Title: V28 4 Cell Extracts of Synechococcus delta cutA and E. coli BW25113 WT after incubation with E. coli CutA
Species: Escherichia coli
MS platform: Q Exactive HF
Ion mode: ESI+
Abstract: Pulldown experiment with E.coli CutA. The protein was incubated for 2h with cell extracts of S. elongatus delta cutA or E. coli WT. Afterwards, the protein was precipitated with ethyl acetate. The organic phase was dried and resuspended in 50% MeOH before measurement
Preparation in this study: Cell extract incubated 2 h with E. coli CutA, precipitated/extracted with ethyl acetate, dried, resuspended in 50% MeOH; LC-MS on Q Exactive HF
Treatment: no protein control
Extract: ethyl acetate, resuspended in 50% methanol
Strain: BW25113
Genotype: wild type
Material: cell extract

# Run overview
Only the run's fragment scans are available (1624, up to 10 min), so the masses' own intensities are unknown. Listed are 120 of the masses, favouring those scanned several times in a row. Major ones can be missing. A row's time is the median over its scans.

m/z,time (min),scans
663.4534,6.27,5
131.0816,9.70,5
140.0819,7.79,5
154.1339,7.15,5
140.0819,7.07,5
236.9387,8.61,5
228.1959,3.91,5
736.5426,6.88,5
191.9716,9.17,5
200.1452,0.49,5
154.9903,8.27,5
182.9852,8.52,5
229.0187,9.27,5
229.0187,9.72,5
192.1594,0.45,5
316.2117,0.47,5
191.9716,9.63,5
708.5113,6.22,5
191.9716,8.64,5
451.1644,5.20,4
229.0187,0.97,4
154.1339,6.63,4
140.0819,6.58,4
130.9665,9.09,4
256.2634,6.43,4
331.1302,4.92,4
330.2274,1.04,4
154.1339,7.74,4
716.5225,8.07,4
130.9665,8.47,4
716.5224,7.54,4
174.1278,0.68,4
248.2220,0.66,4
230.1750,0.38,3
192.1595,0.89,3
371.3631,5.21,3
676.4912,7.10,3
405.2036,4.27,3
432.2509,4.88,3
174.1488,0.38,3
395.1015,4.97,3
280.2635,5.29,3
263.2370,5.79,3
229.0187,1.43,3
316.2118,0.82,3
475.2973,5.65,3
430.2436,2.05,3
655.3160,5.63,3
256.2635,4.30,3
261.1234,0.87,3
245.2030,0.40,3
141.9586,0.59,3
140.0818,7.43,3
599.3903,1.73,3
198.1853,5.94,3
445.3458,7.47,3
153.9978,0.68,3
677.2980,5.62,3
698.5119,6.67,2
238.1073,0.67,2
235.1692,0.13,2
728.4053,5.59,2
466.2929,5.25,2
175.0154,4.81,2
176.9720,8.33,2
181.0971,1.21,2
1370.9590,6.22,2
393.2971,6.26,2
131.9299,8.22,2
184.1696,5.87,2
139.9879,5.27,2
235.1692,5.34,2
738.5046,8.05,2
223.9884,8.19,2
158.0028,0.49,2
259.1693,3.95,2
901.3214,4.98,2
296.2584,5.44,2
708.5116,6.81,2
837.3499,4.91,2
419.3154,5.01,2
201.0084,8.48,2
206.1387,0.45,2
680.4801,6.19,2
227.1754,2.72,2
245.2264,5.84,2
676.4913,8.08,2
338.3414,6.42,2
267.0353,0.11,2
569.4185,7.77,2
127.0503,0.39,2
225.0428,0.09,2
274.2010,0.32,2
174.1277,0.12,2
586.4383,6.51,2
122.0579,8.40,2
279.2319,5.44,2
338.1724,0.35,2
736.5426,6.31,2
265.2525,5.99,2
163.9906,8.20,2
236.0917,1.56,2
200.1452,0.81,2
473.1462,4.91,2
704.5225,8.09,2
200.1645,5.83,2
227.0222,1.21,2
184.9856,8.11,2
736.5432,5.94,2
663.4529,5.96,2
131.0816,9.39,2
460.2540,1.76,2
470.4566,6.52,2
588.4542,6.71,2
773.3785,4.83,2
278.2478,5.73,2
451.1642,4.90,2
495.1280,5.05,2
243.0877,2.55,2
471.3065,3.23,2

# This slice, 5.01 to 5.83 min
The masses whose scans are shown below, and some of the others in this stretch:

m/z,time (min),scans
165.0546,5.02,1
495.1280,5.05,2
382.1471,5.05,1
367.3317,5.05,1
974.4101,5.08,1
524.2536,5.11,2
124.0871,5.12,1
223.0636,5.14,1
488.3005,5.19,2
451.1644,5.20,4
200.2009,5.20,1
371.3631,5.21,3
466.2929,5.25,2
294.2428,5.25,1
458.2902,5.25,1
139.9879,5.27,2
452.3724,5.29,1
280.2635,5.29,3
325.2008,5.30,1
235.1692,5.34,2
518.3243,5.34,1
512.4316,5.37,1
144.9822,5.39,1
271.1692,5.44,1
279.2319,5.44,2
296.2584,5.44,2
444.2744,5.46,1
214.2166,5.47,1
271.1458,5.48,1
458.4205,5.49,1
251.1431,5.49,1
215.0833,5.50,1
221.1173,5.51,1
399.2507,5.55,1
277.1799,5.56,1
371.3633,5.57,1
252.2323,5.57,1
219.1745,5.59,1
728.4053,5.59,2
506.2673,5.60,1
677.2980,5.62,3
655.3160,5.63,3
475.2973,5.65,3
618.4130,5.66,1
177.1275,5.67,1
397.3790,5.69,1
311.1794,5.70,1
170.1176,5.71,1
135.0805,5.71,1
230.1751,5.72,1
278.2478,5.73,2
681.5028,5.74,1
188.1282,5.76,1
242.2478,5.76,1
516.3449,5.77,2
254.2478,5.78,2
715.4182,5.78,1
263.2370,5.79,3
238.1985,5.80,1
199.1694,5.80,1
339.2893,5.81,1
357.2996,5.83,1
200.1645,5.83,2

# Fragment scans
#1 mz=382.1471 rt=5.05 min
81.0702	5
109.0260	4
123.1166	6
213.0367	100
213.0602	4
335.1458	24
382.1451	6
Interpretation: Ion formula probably C16H25NNaO8+.
Peaks: 81.0702 C6H9+; 109.0260 C4H6NaO2+; 123.1166 C9H15+; 213.0367 C7H10NaO6+ loss of C9H15NO2; 213.0602 C6H13O8+ loss of C10H12NNa; 382.1451 precursor

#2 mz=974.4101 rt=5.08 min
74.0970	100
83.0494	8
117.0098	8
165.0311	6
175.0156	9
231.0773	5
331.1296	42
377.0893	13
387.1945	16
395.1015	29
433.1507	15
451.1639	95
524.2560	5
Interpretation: Fragments with one fitting formula: 83.0494 C5H7O+, 74.0970 C4H12N+.

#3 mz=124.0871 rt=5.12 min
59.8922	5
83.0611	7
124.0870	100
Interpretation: The ion is C6H10N3+. This scan alone may not settle the call.
Peaks: 83.0611 C4H7N2+ loss of C2H3N; 124.0870 precursor

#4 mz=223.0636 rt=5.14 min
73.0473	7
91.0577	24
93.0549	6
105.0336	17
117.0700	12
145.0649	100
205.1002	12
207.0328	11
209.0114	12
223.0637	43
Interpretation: Likely siloxane background ion. This scan alone may not settle the call.

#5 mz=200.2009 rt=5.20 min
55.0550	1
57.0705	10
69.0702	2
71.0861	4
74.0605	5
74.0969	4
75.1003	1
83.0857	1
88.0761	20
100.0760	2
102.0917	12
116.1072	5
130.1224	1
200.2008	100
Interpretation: [M+H]+ of C12H25NO; probably Dodecanamide, CCCCCCCCCCCC(N)=O or a near isomer. Class: Fatty Acyls.
Peaks: 55.0550 C4H7+ loss of C8H19NO; 57.0705 C4H9+ loss of C8H17NO; 69.0702 C5H9+ loss of C7H17NO; 71.0861 C5H11+ loss of C7H15NO; 74.0605 C3H8NO+ loss of C9H18; 74.0969 C4H12N+ loss of C8H14O; 83.0857 C6H11+ loss of C6H15NO; 88.0761 C4H10NO+ loss of C8H16; 100.0760 C5H10NO+ loss of C7H16; 102.0917 C5H12NO+ loss of C7H14; 116.1072 C6H14NO+ loss of C6H12; 130.1224 C7H16NO+ loss of C5H10; 200.2008 precursor

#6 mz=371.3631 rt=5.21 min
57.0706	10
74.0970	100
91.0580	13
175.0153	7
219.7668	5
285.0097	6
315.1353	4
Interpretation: Ion formula probably C22H47N2O2+.
Peaks: 57.0706 C4H9+; 74.0970 C4H12N+

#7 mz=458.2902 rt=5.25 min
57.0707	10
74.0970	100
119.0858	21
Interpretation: Ranked ion formulas (unconfirmed): C27H40NO5+ 0.75. Under C27H40NO5+: fragments: 119.0858 C9H11+, 74.0970 C4H12N+, 57.0707 C4H9+.

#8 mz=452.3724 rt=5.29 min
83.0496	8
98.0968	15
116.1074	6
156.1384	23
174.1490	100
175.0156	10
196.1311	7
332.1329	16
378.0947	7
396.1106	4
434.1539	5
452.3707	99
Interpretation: Ion formula probably C25H51NNaO4+. This ion alone may not settle the call.
Peaks: 83.0496 C5H7O+; 98.0968 C6H12N+; 116.1074 C6H14NO+; 156.1384 C9H18NO+; 174.1490 C9H20NO2+; 196.1311 C9H19NNaO2+; 452.3707 precursor

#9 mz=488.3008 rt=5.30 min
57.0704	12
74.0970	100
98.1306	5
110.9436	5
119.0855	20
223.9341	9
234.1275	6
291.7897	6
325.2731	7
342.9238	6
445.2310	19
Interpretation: Ranked ion formulas (unconfirmed): C28H42NO6+ 0.57. Under C28H42NO6+: fragments: 234.1275 C17H16N+, 119.0855 C9H11+, 74.0970 C4H12N+, 57.0704 C4H9+.

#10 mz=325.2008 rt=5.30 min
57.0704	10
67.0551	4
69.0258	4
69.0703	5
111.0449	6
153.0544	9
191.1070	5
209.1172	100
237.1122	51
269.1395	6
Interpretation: Likely formula C18H28O5 ([M+H]+, ion C18H29O5+).
Peaks: 57.0704 C4H9+; 67.0551 C5H7+; 69.0703 C5H9+; 111.0449 C6H7O2+; 153.0544 C8H9O3+ loss of C10H20O2; 191.1070 C12H15O2+ loss of C6H14O3; 209.1172 C12H17O3+ loss of C6H12O2; 237.1122 C13H17O4+ loss of C5H12O; 269.1395 C14H21O5+ loss of C4H8

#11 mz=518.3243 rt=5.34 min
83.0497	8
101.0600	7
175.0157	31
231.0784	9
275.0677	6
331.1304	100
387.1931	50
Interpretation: Ranked ion formulas (unconfirmed): C26H49NO7P+ 0.73; C31H45NNaO4+ 0.09. If right, neutral C26H48NO7P, [M+H]+. Under C26H49NO7P+: assigned ions: 387.1931 C19H32O6P+, 331.1304 C15H24O6P+, 275.0677 C11H16O6P+, 231.0784 C10H16O4P+, 175.0157 C6H8O4P+, 101.0600 C5H9O2+, 83.0497 C5H7O+.

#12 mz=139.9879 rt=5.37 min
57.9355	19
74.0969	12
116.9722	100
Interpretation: Likely inorganic or metal-containing ion. This scan alone may not settle the call.

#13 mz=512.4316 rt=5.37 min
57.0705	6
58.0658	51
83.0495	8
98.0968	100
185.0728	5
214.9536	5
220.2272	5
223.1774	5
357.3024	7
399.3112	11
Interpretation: Fragments with one fitting formula: 98.0968 C6H12N+, 83.0495 C5H7O+.

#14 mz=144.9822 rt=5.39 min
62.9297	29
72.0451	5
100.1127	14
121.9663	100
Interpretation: Likely inorganic or metal-containing ion.

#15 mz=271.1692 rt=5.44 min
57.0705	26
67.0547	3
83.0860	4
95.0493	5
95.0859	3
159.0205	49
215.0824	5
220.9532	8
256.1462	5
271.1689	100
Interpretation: Fragments with one fitting formula: 95.0859 C7H11+, 95.0493 C6H7O+, 83.0860 C6H11+, 67.0547 C5H7+.

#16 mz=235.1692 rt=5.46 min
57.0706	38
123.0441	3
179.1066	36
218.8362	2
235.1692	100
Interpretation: Tentatively 3,5-Ditert-butyl-4-hydroxybenzaldehyde, CC(C)(C)c1cc(C=O)cc(C(C)(C)C)c1O (C15H22O2, [M+H]+).
Peaks: 57.0706 C4H9+ loss of C11H14O2; 123.0441 C7H7O2+ loss of C8H16; 179.1066 C11H15O2+ loss of C4H8; 235.1692 precursor
Chance of each structure for C15H22O2 [M+H]+: 3,5-Ditert-butyl-4-hydroxybenzaldehyde, CC(C)(C)c1cc(C=O)cc(C(C)(C)C)c1O (67%); 3,5-Di-tert-butylsalicylaldehyde, CC(C)(C)c1cc(C=O)c(O)c(C(C)(C)C)c1 (6%); something else (27%)

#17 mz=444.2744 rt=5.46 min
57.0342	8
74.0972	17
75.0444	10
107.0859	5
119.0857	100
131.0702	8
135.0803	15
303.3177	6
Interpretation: Ranked ion formulas (unconfirmed): C26H38NO5+ 0.82. Under C26H38NO5+: fragment formulas: 135.0803 C9H11O+, 131.0702 C6H11O3+, 119.0857 C9H11+, 107.0859 C8H11+, 75.0444 C3H7O2+, 74.0972 C4H12N+, 57.0342 C3H5O+.

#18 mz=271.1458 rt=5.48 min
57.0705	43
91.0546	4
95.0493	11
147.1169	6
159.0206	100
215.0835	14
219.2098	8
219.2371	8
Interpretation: Likely formula C14H23O3P ([M+H]+, ion C14H24O3P+). Class: Benzene and substituted derivatives.
Peaks: 57.0705 C4H9+; 91.0546 C7H7+ loss of C7H17O3P; 147.1169 C11H15+ loss of C3H9O3P; 159.0206 C6H8O3P+ loss of C8H16; 215.0835 C10H16O3P+ loss of C4H8
Chance of each structure for C14H23O3P [M+H]+: (2,4-ditert-butylphenyl) dihydrogen phosphite, CC(C)(C)c1ccc(OP(O)O)c(C(C)(C)C)c1 (36%); something else (64%)

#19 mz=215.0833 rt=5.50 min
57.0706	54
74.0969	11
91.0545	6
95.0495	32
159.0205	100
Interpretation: Likely formula C10H15O3P ([M+H]+, ion C10H16O3P+).
Peaks: 57.0706 C4H9+ loss of C6H7O3P; 91.0545 C7H7+ loss of C3H9O3P; 159.0205 C6H8O3P+ loss of C4H8
Chance of each structure for C10H15O3P [M+H]+: tert-butyl(phenoxy)phosphinic acid, CC(C)(C)P(=O)(O)Oc1ccccc1 (16%); (2-tert-butylphenyl) dihydrogen phosphite, CC(C)(C)c1ccccc1OP(O)O (4%); something else (80%)

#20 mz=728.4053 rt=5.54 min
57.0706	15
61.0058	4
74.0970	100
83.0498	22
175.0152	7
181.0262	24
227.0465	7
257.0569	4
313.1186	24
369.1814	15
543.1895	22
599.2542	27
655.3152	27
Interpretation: Fragments with one fitting formula: 83.0498 C5H7O+, 74.0970 C4H12N+.

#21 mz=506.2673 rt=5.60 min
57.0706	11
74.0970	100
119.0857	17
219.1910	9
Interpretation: Ranked ion formulas (unconfirmed): C27H41NO6P+ 0.29. Fragments with one fitting formula: 119.0857 C9H11+, 74.0970 C4H12N+.

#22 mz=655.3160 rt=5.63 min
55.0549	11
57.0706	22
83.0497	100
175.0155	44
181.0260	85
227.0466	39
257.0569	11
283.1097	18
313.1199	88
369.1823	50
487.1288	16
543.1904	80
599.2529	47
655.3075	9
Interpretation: Ion formula probably C33H53O9P2+.
Peaks: 55.0549 C4H7+; 57.0706 C4H9+; 83.0497 C5H7O+; 175.0155 C6H8O4P+; 181.0260 C5H10O5P+; 227.0466 C10H12O4P+; 257.0569 C11H14O5P+; 283.1097 C14H20O4P+; 313.1199 C15H22O5P+; 369.1823 C19H30O5P+; 487.1288 C21H29O9P2+ loss of C12H24; 543.1904 C25H37O9P2+ loss of C8H16; 599.2529 C29H45O9P2+ loss of C4H8
Chance of each structure for C33H52O9P2 [M+H]+: CC(C)(C)c1ccc(OP(=O)(O)OCC2(CO)COP(=O)(Oc3ccc(C(C)(C)C)cc3C(C)(C)C)OC2)c(C(C)(C)C)c1 (in silico) (13%); something else (87%)

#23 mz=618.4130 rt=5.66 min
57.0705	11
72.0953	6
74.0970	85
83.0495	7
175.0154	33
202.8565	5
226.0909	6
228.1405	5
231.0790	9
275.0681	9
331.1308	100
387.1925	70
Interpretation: Fragments with one fitting formula: 83.0495 C5H7O+, 74.0970 C4H12N+.

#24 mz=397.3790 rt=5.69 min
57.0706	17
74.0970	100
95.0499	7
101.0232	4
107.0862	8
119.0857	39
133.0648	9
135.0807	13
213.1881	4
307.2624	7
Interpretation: Ranked ion formulas (unconfirmed): C24H49N2O2+ 0.75. If right, neutral C24H48N2O2, [M+H]+. Under C24H49N2O2+: fragment formulas: 135.0807 C9H11O+, 133.0648 C9H9O+, 119.0857 C9H11+, 107.0862 C8H11+, 95.0499 C6H7O+, 74.0970 C4H12N+, 57.0706 C4H9+.

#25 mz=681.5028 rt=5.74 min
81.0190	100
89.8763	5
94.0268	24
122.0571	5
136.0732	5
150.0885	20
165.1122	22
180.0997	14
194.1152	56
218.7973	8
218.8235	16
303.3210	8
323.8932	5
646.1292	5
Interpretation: Likely formula C18H35NO4 ([2M+Na]+, ion C36H70N2NaO8+). This ion alone may not settle the call.
Peaks: 94.0268 C3H5NNaO+; 122.0571 C5H9NNaO+; 136.0732 C6H11NNaO+; 150.0885 C7H13NNaO+; 165.1122 C7H17O4+; 180.0997 C8H15NNaO2+; 194.1152 C9H17NNaO2+

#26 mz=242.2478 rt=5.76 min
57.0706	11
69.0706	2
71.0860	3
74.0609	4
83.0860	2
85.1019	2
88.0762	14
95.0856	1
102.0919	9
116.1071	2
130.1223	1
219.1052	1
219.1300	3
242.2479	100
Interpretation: Tentatively Pentadecanamide, CCCCCCCCCCCCCCC(N)=O or a related isomer (C15H31NO, [M+H]+). Class: Fatty Acyls.
Peaks: 57.0706 C4H9+ loss of C11H23NO; 69.0706 C5H9+ loss of C10H23NO; 71.0860 C5H11+ loss of C10H21NO; 74.0609 C3H8NO+ loss of C12H24; 83.0860 C6H11+ loss of C9H21NO; 85.1019 C6H13+ loss of C9H19NO; 88.0762 C4H10NO+ loss of C11H22; 95.0856 C7H11+; 102.0919 C5H12NO+ loss of C10H20; 116.1071 C6H14NO+ loss of C9H18; 130.1223 C7H16NO+ loss of C8H16; 242.2479 precursor
Chance of each structure for C15H31NO [M+H]+: Pentadecanamide, CCCCCCCCCCCCCCC(N)=O (29%); something else (71%)

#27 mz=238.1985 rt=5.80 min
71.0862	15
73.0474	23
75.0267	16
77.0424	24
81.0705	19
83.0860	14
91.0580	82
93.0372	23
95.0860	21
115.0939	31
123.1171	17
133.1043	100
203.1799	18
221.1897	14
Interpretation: Unknown.

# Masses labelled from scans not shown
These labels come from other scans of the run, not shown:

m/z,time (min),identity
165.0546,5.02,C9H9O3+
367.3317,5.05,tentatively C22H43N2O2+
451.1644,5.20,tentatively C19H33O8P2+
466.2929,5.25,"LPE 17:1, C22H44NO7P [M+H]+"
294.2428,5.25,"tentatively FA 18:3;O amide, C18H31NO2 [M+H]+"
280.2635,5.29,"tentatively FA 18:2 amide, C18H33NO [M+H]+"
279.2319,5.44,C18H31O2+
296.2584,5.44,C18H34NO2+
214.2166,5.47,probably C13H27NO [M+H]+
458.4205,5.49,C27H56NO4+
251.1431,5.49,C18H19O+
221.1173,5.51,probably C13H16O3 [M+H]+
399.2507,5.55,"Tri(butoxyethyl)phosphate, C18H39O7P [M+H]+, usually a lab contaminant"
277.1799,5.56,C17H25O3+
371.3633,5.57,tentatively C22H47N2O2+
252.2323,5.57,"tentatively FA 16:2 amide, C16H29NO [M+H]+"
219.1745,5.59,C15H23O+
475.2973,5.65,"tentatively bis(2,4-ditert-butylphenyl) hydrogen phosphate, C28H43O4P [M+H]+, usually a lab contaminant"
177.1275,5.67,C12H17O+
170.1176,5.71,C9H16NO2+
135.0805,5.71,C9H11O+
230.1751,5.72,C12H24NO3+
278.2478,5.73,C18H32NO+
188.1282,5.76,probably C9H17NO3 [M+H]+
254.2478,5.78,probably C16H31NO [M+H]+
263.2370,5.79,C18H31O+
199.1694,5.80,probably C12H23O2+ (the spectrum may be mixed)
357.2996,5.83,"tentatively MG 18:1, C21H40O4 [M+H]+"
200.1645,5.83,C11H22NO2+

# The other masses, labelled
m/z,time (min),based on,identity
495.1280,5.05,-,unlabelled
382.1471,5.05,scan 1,tentatively C16H25NNaO8+
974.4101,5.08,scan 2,unlabelled
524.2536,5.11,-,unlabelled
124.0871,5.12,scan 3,probably C6H10N3+
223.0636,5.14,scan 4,probably a siloxane background ion
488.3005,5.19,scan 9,unlabelled
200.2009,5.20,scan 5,"likely Dodecanamide or an isomer, C12H25NO [M+H]+, usually a lab contaminant"
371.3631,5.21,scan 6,tentatively C22H47N2O2+
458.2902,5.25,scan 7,unlabelled
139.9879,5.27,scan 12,probably an inorganic or metal-containing ion
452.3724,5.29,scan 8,tentatively C25H51NNaO4+
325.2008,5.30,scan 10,probably C18H28O5 [M+H]+
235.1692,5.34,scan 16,"tentatively 3,5-Ditert-butyl-4-hydroxybenzaldehyde, C15H22O2 [M+H]+, usually a lab contaminant"
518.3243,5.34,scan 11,unlabelled
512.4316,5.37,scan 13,unlabelled
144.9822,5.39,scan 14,probably an inorganic or metal-containing ion
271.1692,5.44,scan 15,unlabelled
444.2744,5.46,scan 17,unlabelled
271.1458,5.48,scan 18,probably C14H23O3P [M+H]+
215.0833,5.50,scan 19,probably C10H15O3P [M+H]+
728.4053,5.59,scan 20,unlabelled
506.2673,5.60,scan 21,unlabelled
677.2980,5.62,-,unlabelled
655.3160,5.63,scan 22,tentatively C33H53O9P2+
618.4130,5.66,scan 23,unlabelled
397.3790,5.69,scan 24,unlabelled
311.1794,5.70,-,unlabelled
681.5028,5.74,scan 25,probably C18H35NO4 [2M+Na]+
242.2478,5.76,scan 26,"tentatively Pentadecanamide or an isomer, C15H31NO [M+H]+"
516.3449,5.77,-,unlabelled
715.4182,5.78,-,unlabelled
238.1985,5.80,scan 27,unlabelled
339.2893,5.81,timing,probably [M+H-H2O]+ of the molecule that gives 357.2996 (tentatively MG 18:1)

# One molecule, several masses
- At 5.83 min, 2 masses probably come from one molecule, tentatively MG 18:1 (C21H40O4): 357.2996 [M+H]+ and 339.2893 [M+H-H2O]+.